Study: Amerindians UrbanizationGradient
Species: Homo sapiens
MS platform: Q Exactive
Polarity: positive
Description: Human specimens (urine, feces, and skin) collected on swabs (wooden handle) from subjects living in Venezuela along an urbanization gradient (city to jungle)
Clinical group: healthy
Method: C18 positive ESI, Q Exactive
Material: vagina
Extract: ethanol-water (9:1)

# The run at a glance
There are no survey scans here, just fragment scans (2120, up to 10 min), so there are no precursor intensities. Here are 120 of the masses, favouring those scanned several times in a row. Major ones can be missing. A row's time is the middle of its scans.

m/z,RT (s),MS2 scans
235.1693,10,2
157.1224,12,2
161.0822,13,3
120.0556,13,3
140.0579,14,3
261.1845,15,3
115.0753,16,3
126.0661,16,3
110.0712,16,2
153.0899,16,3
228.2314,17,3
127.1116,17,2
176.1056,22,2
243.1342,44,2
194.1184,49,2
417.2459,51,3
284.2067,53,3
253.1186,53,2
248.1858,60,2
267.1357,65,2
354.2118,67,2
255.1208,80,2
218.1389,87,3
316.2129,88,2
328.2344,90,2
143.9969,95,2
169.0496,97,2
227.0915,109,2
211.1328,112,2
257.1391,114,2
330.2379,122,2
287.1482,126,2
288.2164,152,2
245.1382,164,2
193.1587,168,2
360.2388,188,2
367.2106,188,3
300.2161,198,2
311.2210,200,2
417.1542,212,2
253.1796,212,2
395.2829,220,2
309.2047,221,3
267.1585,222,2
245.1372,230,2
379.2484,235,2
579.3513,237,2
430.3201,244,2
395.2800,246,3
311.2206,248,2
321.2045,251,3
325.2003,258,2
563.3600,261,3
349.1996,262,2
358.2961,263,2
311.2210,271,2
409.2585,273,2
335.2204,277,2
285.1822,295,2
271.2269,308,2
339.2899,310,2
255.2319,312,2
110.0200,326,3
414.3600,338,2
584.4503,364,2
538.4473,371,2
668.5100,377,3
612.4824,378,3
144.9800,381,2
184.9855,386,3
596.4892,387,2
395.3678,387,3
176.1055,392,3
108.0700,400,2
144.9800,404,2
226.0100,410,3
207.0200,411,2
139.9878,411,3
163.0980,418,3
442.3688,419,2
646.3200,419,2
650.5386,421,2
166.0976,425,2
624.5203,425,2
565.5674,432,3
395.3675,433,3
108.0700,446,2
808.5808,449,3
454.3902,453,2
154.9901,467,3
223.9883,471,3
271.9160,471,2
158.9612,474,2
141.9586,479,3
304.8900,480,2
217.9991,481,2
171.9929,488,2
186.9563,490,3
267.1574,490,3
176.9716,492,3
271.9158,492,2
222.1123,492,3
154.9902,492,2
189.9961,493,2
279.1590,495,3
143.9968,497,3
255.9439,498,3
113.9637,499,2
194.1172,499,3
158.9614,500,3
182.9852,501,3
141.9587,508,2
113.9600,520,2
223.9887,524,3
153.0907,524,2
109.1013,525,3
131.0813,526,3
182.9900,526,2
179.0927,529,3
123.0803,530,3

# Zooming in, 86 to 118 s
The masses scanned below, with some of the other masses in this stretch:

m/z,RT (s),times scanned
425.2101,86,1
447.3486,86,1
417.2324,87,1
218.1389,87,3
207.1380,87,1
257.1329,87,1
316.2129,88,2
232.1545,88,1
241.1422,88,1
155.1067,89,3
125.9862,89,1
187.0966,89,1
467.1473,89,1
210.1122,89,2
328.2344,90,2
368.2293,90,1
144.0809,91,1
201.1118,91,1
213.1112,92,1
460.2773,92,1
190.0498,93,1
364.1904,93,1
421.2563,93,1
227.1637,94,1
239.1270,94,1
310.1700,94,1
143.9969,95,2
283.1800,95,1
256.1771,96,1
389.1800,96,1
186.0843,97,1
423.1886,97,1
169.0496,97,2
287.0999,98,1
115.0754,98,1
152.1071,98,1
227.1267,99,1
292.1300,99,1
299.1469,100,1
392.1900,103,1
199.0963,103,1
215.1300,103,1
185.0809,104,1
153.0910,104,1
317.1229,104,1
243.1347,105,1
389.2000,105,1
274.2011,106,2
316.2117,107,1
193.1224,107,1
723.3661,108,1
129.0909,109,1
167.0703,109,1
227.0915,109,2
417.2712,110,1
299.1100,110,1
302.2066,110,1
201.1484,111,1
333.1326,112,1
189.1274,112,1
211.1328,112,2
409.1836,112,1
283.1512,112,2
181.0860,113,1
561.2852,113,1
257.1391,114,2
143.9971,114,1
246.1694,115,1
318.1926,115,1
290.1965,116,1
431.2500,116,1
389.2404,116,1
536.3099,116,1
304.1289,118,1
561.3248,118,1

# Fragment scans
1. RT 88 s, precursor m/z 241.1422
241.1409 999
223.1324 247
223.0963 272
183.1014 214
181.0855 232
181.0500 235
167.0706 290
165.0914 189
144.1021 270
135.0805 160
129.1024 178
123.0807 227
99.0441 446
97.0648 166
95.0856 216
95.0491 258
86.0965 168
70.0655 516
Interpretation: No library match. No formula scored well. Neutral losses: H2O to 223.1324, C6H10O4 to 95.0856. Low-mass fragments fit 123.0807 C8H11O+, 95.0856 C7H11+, 86.0965 C5H12N+, 70.0655 C4H8N+.

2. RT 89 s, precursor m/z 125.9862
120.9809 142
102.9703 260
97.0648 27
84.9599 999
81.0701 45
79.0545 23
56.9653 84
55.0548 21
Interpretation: Probably not a sample metabolite as such: calcium adduct ion, CaC3H4NO2+. (p = 0.65)

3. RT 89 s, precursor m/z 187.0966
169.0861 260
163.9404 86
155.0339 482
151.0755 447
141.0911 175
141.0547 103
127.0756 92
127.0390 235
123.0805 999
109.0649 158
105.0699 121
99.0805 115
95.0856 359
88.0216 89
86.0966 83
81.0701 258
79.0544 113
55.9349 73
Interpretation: Ion C9H15O4+, likely [M+H]+ of C9H14O4; structure open. (p = 0.88).
Assigned peaks: 79.0544: C6H7+; 81.0701: C6H9+; 95.0856: C7H11+ (loss of C2H4O4); 99.0805: C6H11O+ (loss of C3H4O3); 105.0699: C8H9+; 109.0649: C7H9O+ (loss of C2H6O3); 123.0805: C8H11O+ (loss of CH2O2 + H2O); 127.0390: C6H7O3+ (loss of C3H8O); 127.0756: C7H11O2+ (loss of C2H4O2); 141.0547: C7H9O3+ (loss of C2H6O); 141.0911: C8H13O2+ (loss of CH2O2); 151.0755: C9H11O2+ (loss of 2 H2O); 169.0861: C9H13O3+ (loss of H2O)

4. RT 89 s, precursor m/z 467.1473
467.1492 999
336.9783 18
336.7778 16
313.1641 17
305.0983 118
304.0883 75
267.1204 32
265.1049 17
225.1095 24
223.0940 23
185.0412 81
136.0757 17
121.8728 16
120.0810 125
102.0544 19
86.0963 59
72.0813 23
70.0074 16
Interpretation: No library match. No formula scored well. Low-mass fragments fit 120.0810 C8H10N+, 102.0544 C4H8NO2+, 86.0963 C5H12N+, 72.0813 C4H10N+.

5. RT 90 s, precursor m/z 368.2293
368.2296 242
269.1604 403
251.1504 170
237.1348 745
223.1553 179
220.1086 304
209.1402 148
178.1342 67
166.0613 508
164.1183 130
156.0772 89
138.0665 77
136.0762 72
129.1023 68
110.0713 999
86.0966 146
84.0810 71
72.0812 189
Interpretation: [M+H]+ of C17H29N5O4; a weak lead is CC(C)CC(NC(=O)C(Cc1cnc[nH]1)NC(=O)C(N)C(C)C)C(=O)O or something close to it. (p = 0.52). Class: Polypeptides.
Assigned peaks: 72.0812: C4H10N+; 84.0810: C5H10N+; 86.0966: C5H12N+; 110.0713: C5H8N3+; 129.1023: C6H13N2O+; 136.0762: C8H10NO+; 138.0665: C6H8N3O+; 156.0772: C6H10N3O2+; 164.1183: C9H14N3+; 166.0613: C7H8N3O2+; 178.1342: C10H16N3+; 209.1402: C10H17N4O+; 220.1086: C11H14N3O2+; 223.1553: C11H19N4O+; 237.1348: C11H17N4O2+; 251.1504: C12H19N4O2+; 269.1604: C12H21N4O3+ (loss of C5H9NO); 368.2296: C17H30N5O4+ precursor
Structure candidates for C17H29N5O4 [M+H]+, most likely first: 12% CCC(C)C(NC(=O)C(Cc1cnc[nH]1)NC(=O)C(N)C(C)C)C(=O)O; 12% CC(C)CC(NC(=O)C(Cc1cnc[nH]1)NC(=O)C(N)C(C)C)C(=O)O; 76% none of these

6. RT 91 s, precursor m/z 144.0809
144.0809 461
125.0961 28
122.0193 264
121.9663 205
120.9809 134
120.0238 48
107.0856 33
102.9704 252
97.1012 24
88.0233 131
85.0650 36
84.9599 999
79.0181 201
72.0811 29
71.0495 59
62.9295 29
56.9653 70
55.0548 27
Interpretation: Ion formula probably C10H10N+. This scan alone may not settle the call. Much of the strong signal is not assigned to this ion.

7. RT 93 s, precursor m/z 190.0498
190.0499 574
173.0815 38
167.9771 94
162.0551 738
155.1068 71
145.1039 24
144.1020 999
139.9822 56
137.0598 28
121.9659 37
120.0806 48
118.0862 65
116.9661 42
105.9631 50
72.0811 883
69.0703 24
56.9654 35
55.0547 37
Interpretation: Ion formula C10H8NO3+; adduct and structure open. This scan alone may not settle the call. Much of the strong signal is not assigned to this ion.

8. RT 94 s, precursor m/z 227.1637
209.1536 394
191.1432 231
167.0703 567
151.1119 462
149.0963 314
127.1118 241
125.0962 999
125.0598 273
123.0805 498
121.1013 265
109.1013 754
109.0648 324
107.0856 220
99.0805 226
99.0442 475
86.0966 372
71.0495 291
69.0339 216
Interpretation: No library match. No formula scored well. Neutral losses: H2O to 209.1536, 2 H2O to 191.1432. Low-mass fragments fit 151.1119 C10H15O+, 109.1013 C8H13+, 107.0856 C8H11+, 99.0442 C5H7O2+, 71.0495 C4H7O+, 69.0339 C4H5O+.

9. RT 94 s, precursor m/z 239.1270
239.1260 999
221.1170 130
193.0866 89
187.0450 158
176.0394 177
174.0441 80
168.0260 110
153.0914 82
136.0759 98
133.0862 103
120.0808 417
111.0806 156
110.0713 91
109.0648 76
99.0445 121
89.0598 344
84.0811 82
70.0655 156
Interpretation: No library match. No formula scored well. Neutral losses: H2O to 221.1170, C2H6O to 193.0866. Low-mass fragments fit 120.0808 C8H10N+, 110.0713 C5H8N3+, 99.0445 C5H7O2+, 89.0598 C4H9O2+, 84.0811 C5H10N+, 70.0655 C4H8N+.

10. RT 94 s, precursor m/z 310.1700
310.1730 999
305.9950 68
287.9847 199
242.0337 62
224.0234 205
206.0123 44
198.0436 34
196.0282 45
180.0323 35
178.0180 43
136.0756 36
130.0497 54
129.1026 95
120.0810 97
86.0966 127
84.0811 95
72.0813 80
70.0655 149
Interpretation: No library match. No formula scored well. Low-mass fragments fit 129.1026 C6H13N2O+, 120.0810 C8H10N+, 86.0966 C5H12N+, 84.0811 C5H10N+, 72.0813 C4H10N+, 70.0655 C4H8N+.

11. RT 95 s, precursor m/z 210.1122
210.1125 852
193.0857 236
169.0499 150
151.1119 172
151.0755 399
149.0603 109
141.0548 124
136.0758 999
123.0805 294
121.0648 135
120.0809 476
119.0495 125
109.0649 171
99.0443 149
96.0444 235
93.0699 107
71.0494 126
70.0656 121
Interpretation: [M+H]+ of C11H15NO3; a weak lead is Tyrosine ethyl ester, CCOC(=O)C(N)Cc1ccc(O)cc1 or something close to it. (p = 0.51).
Assigned peaks: 70.0656: C4H8N+; 71.0494: C4H7O+; 93.0699: C7H9+; 96.0444: C5H6NO+; 99.0443: C5H7O2+; 109.0649: C7H9O+; 119.0495: C8H7O+ (loss of C3H9NO2); 120.0809: C8H10N+ (loss of C3H6O3); 121.0648: C8H9O+ (loss of C3H7NO2); 123.0805: C8H11O+ (loss of C3H5NO2); 136.0758: C8H10NO+ (loss of C3H6O2); 141.0548: C7H9O3+ (loss of C4H7N); 149.0603: C9H9O2+ (loss of C2H7NO); 151.0755: C9H11O2+ (loss of C2H5NO); 151.1119: C10H15O+ (loss of CHNO2); 193.0857: C11H13O3+ (loss of NH3); 210.1125: C11H16NO3+ precursor
Structure candidates for C11H15NO3 [M+H]+, most likely first: 46% Tyrosine ethyl ester, CCOC(=O)C(N)Cc1ccc(O)cc1; 54% none of these

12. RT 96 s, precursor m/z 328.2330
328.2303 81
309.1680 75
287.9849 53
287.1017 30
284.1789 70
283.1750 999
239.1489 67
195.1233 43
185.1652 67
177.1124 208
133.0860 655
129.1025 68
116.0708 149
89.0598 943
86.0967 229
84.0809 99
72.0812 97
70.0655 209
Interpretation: Ion formula probably C14H34NO7+. (p = 0.70).
Assigned peaks: 89.0598: C4H9O2+; 177.1124: C8H17O4+; 195.1233: C8H19O5+; 239.1489: C10H23O6+ (loss of C4H11NO); 283.1750: C12H27O7+ (loss of C2H7N); 328.2303: C14H34NO7+ precursor

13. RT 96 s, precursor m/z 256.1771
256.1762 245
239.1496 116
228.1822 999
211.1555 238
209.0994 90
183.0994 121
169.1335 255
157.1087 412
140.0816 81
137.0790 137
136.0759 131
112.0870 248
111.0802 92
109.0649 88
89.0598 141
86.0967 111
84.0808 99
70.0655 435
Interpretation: Ion formula probably C11H22N5O2+. (p = 0.66).
Assigned peaks: 70.0655: C4H8N+; 84.0808: C5H10N+; 86.0967: C5H12N+; 109.0649: C7H9O+; 111.0802: C7H11O+; 112.0870: C5H10N3+; 136.0759: C8H10NO+; 140.0816: C6H10N3O+; 157.1087: C6H13N4O+ (loss of C5H9NO); 169.1335: C9H17N2O+ (loss of C2H5N3O); 183.0994: C8H13N3O2+•; 211.1555: C10H19N4O+ (loss of CH3NO); 228.1822: C10H22N5O+ (loss of CO); 239.1496: C11H19N4O2+ (loss of NH3); 256.1762: C11H22N5O2+ precursor

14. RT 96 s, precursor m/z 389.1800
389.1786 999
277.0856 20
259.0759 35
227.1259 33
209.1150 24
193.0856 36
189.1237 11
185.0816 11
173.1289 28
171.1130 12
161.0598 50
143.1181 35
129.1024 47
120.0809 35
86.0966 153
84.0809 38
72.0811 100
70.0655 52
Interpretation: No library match. No formula scored well. Low-mass fragments fit 143.1181 C7H15N2O+, 129.1024 C6H13N2O+, 120.0809 C8H10N+, 86.0966 C5H12N+, 84.0809 C5H10N+, 72.0811 C4H10N+, 70.0655 C4H8N+.

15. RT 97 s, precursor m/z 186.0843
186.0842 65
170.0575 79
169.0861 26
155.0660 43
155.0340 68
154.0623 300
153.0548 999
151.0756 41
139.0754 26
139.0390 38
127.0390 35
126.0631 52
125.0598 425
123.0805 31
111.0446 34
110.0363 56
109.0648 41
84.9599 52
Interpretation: [M+H]+ of C9H12O4; probably 3,4,5-Trimethoxyphenol, COc1cc(O)cc(OC)c1OC or a near isomer. (p = 0.73) Class: Phenols. The selected precursor is its M+1 isotope peak.

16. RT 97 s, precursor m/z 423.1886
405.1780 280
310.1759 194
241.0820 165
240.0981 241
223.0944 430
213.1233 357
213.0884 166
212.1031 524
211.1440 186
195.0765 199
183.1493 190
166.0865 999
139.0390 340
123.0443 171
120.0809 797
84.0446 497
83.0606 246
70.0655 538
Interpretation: Ion C19H27N4O7+, likely [M+H]+ of C19H26N4O7; structure open. (p = 0.95).
Assigned peaks: 70.0655: C4H8N+; 83.0606: C4H7N2+; 84.0446: C4H6NO+; 120.0809: C8H10N+; 123.0443: C7H7O2+; 139.0390: C7H7O3+; 166.0865: C9H12NO2+; 183.1493: C10H19N2O+; 195.0765: C9H11N2O3+; 211.1440: C11H19N2O2+; 212.1031: C9H14N3O3+; 213.0884: C9H13N2O4+; 213.1233: C10H17N2O3+; 223.0944: C10H13N3O3+•; 240.0981: C10H14N3O4+; 241.0820: C10H13N2O5+; 310.1759: C15H24N3O4+; 405.1780: C19H25N4O6+ (loss of H2O)
Structure candidates for C19H26N4O7 [M+H]+, most likely first: 27% Gln-Glu-Phe, NC(=O)CCC(N)C(=O)NC(CCC(=O)O)C(=O)NC(Cc1ccccc1)C(=O)O; 10% Glu-Gln-Phe, NC(=O)CCC(NC(=O)C(N)CCC(=O)O)C(=O)NC(Cc1ccccc1)C(=O)O; 63% none of these

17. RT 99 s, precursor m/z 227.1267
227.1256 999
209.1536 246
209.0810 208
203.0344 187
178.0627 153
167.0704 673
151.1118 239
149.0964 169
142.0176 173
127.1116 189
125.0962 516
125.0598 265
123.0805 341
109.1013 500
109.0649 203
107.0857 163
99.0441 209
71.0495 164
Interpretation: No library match. No formula scored well. Low-mass fragments fit 149.0964 C10H13O+, 109.1013 C8H13+, 109.0649 C7H9O+, 107.0857 C8H11+, 71.0495 C4H7O+.

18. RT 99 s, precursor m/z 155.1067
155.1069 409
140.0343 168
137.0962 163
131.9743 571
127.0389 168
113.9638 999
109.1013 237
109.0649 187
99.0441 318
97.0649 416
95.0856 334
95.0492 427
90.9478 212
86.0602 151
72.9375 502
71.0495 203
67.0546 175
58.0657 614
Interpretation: Ion C9H15O2+, likely [M+H]+ of C9H14O2; structure open. Much of the strong signal is not assigned to this ion.

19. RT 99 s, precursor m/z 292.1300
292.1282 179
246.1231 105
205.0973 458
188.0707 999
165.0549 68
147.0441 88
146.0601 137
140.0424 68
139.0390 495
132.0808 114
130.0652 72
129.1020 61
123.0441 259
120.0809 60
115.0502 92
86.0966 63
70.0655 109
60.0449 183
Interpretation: [M+H]+ of C14H17N3O4; probably NC(CO)C(=O)NC(Cc1c[nH]c2ccccc12)C(=O)O or a near isomer. (p = 0.74). Class: Carboxylic acids and derivatives.
Assigned peaks: 60.0449: C2H6NO+; 70.0655: C4H8N+; 86.0966: C5H12N+; 115.0502: C4H7N2O2+; 120.0809: C8H10N+; 123.0441: C7H7O2+; 129.1020: C6H13N2O+; 130.0652: C9H8N+; 132.0808: C9H10N+; 139.0390: C7H7O3+; 146.0601: C9H8NO+; 147.0441: C9H7O2+; 165.0549: C9H9O3+; 188.0707: C11H10NO2+; 205.0973: C11H13N2O2+ (loss of C3H5NO2); 246.1231: C13H16N3O2+ (loss of CH2O2); 292.1282: C14H18N3O4+ precursor

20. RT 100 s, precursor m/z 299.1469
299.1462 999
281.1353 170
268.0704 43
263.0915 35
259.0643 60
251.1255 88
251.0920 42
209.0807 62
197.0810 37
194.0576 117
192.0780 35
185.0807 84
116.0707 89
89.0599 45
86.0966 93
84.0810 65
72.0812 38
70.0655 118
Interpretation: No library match. No formula scored well. Low-mass fragments fit 116.0707 C5H10NO2+, 89.0599 C4H9O2+, 86.0966 C5H12N+, 84.0810 C5H10N+, 72.0812 C4H10N+, 70.0655 C4H8N+.

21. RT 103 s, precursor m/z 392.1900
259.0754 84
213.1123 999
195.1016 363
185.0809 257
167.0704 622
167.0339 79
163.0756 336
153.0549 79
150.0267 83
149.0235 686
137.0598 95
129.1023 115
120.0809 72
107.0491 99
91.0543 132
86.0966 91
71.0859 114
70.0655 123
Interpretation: [M+NH4]+ of C17H26O9; a weak lead is Dihydrosyringin, COc1cc(CCCO)cc(OC)c1OC1OC(CO)C(O)C(O)C1O or something close to it. (p = 0.52).
Assigned peaks: 71.0859: C5H11+; 91.0543: C7H7+; 107.0491: C7H7O+; 137.0598: C8H9O2+; 149.0235: C8H5O3+; 153.0549: C8H9O3+; 163.0756: C10H11O2+; 167.0339: C8H7O4+; 167.0704: C9H11O3+; 185.0809: C9H13O4+; 195.1016: C11H15O3+; 213.1123: C11H17O4+
Structure candidates for C17H26O9 [M+NH4]+, most likely first: 34% Dihydrosyringin, COc1cc(CCCO)cc(OC)c1OC1OC(CO)C(O)C(O)C1O; 66% none of these

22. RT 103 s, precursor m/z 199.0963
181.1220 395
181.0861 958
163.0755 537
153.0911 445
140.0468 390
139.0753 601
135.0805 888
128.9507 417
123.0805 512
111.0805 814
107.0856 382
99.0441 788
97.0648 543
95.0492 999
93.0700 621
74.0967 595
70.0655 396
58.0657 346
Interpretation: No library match. No formula scored well. Neutral losses: H2O to 181.0861, 2 H2O to 163.0755, C2H4O2 to 139.0753, CH2O2 + H2O to 135.0805. Low-mass fragments fit 107.0856 C8H11+, 93.0700 C7H9+, 70.0655 C4H8N+, 58.0657 C3H8N+.

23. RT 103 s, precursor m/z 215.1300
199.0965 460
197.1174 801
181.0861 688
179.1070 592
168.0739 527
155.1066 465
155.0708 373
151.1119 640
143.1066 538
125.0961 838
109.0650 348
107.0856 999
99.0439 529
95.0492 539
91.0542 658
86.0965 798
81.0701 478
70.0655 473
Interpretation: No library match. No formula scored well. Low-mass fragments fit 155.0708 C8H11O3+, 109.0650 C7H9O+, 107.0856 C8H11+, 86.0965 C5H12N+, 81.0701 C6H9+, 70.0655 C4H8N+.

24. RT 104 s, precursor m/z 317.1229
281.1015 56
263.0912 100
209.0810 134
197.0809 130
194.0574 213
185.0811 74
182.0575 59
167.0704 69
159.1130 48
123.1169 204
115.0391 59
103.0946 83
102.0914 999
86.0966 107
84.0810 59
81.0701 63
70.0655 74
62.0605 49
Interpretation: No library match. No formula scored well. Neutral losses: 3 H2O to 263.0912. Low-mass fragments fit 123.1169 C9H15+, 115.0391 C5H7O3+, 86.0966 C5H12N+, 84.0810 C5H10N+, 81.0701 C6H9+, 70.0655 C4H8N+.

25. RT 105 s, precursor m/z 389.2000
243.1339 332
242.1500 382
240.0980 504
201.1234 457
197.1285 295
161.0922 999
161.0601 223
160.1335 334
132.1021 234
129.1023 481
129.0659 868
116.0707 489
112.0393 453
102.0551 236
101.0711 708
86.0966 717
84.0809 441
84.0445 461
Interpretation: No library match. No formula scored well. Low-mass fragments fit 161.0922 C6H13N2O3+, 160.1335 C8H18NO2+, 132.1021 C6H14NO2+, 129.0659 C5H9N2O2+, 116.0707 C5H10NO2+, 112.0393 C5H6NO2+, 102.0551 C4H8NO2+, 101.0711 C4H9N2O+, 86.0966 C5H12N+, 84.0809 C5H10N+, 84.0445 C4H6NO+.

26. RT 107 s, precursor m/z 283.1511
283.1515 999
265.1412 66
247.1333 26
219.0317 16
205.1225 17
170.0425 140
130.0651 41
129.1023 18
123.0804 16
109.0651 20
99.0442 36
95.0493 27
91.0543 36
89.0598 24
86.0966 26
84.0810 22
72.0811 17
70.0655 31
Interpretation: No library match. No formula scored well. Neutral losses: H2O to 265.1412. Low-mass fragments fit 130.0651 C9H8N+, 99.0442 C5H7O2+, 91.0543 C7H7+, 89.0598 C4H9O2+, 86.0966 C5H12N+, 84.0810 C5H10N+, 72.0811 C4H10N+, 70.0655 C4H8N+.

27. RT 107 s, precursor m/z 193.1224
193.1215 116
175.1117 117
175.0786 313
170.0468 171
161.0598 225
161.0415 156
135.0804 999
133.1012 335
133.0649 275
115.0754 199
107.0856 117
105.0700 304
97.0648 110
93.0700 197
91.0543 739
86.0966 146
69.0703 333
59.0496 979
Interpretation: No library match. No formula scored well. Neutral losses: H2O to 175.1117, C6H6 to 115.0754. Low-mass fragments fit 107.0856 C8H11+, 105.0700 C8H9+, 93.0700 C7H9+, 91.0543 C7H7+, 86.0966 C5H12N+, 69.0703 C5H9+, 59.0496 C3H7O+.

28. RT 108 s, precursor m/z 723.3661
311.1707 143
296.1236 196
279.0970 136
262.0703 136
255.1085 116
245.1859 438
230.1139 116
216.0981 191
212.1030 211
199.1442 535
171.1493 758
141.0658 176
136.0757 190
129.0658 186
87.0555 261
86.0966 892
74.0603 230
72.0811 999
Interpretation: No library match. Tentative formulas, best first: C31H55N4O15+ 0.08. Low-mass fragments fit 141.0658 C6H9N2O2+, 129.0658 C5H9N2O2+, 87.0555 C3H7N2O+, 86.0966 C5H12N+, 74.0603 C3H8NO+, 72.0811 C4H10N+.

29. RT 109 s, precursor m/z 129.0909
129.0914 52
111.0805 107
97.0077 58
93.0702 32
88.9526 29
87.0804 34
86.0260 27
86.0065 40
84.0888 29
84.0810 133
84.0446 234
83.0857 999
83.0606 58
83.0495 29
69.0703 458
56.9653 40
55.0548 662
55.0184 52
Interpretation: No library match. No formula scored well. Neutral losses: H2O to 111.0805, CH2O2 to 83.0857, C2H4O2 to 69.0703. Low-mass fragments fit 84.0810 C5H10N+, 84.0446 C4H6NO+, 83.0857 C6H11+, 83.0606 C4H7N2+, 69.0703 C5H9+, 55.0548 C4H7+, 55.0184 C3H3O+.

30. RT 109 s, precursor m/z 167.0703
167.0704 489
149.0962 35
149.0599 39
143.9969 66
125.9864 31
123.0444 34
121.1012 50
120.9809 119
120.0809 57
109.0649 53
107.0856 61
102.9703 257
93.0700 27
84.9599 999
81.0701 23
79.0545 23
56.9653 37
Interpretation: Ion C9H11O3+, likely [M+H]+ of C9H10O3; structure open. Much of the strong signal is not assigned to this ion.

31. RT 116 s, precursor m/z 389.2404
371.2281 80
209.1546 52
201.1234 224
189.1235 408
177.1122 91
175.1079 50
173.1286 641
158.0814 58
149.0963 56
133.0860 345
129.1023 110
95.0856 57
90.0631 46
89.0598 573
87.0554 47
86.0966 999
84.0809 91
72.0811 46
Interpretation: Ion formula probably C17H33N4O6+. This scan alone may not settle the call. (p = 0.69).
Assigned peaks: 72.0811: C4H10N+; 84.0809: C5H10N+; 86.0966: C5H12N+; 87.0554: C3H7N2O+; 89.0598: C4H9O2+; 95.0856: C7H11+; 129.1023: C6H13N2O+; 149.0963: C10H13O+; 158.0814: C7H12NO3+; 173.1286: C8H17N2O2+; 175.1079: C7H15N2O3+; 177.1122: C8H17O4+; 189.1235: C8H17N2O3+; 201.1234: C9H17N2O3+; 209.1546: C13H21O2+; 371.2281: C17H31N4O5+ (loss of H2O)
Structure candidates for C17H32N4O6 [M+H]+, most likely first: 10% CC(C)CC(NC(=O)C(NC(=O)CN)C(C)O)C(=O)NC(C(=O)O)C(C)C (in silico); 90% none of these

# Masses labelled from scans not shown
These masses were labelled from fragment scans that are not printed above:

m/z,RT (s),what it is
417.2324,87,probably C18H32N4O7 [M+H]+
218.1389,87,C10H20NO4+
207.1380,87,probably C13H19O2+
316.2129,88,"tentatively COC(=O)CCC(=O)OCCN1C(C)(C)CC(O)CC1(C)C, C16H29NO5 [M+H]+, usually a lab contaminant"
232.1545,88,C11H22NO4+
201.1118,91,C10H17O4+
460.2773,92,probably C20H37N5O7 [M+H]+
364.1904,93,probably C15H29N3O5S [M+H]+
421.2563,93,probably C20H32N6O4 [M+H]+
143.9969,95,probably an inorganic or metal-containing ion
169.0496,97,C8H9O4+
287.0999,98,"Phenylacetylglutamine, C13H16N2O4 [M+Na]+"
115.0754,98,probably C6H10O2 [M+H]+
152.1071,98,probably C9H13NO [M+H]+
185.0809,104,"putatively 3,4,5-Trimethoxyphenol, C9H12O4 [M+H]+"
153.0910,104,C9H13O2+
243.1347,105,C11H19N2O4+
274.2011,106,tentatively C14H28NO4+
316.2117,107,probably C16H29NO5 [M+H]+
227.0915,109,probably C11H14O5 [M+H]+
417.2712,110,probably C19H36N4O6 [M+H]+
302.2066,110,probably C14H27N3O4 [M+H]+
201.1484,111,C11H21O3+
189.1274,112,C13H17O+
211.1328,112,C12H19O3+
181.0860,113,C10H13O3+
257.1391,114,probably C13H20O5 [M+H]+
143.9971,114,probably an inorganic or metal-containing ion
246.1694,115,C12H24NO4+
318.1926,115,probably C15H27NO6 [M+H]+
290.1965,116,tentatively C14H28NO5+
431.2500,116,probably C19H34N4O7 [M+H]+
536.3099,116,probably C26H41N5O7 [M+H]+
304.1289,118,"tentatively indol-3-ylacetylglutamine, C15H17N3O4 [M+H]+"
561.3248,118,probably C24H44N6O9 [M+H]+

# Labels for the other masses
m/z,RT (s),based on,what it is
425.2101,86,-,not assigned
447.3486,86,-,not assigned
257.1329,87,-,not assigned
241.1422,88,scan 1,not assigned
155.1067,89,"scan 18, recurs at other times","probably C9H14O2 [M+H]+ (the spectrum may be mixed) (perhaps background, or a peak's tail)"
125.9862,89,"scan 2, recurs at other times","probably a calcium adduct ion (perhaps background, or a peak's tail)"
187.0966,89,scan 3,probably C9H14O4 [M+H]+
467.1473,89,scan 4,not assigned
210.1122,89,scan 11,"tentatively Tyrosine ethyl ester or an isomer, C11H15NO3 [M+H]+"
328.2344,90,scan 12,tentatively C14H34NO7+
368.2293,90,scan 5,"tentatively CC(C)CC(NC(=O)C(Cc1cnc[nH]1)NC(=O)C(N)C(C)C)C(=O)O or an isomer, C17H29N5O4 [M+H]+"
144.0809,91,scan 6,tentatively C10H10N+ (the spectrum may be mixed)
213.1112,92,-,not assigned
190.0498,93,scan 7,probably C10H8NO3+ (the spectrum may be mixed)
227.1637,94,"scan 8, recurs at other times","not assigned (perhaps background, or a peak's tail)"
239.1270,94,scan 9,not assigned
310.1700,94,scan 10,not assigned
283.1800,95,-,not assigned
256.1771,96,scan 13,tentatively C11H22N5O2+
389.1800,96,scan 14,not assigned
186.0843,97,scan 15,perhaps an isotope peak of C9H13O4+
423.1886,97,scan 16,probably C19H26N4O7 [M+H]+
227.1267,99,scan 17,not assigned
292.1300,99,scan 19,"likely NC(CO)C(=O)NC(Cc1c[nH]c2ccccc12)C(=O)O or an isomer, C14H17N3O4 [M+H]+"
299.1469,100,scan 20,not assigned
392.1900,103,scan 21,"tentatively Dihydrosyringin or an isomer, C17H26O9 [M+NH4]+"
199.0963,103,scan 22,not assigned
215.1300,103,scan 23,not assigned
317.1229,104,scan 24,not assigned
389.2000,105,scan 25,not assigned
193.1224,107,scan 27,not assigned
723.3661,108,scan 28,not assigned
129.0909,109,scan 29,not assigned
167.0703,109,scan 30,probably C9H10O3 [M+H]+ (the spectrum may be mixed)
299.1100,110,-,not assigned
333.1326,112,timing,probably [2M+H]+ of the molecule that gives 167.0703 (C9H10O3)
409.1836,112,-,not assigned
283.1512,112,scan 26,not assigned
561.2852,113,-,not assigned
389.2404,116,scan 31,tentatively C17H33N4O6+

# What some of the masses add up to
- At 109 s, 2 masses probably come from one molecule, C9H10O3: 167.0703 [M+H]+ and 333.1326 [2M+H]+.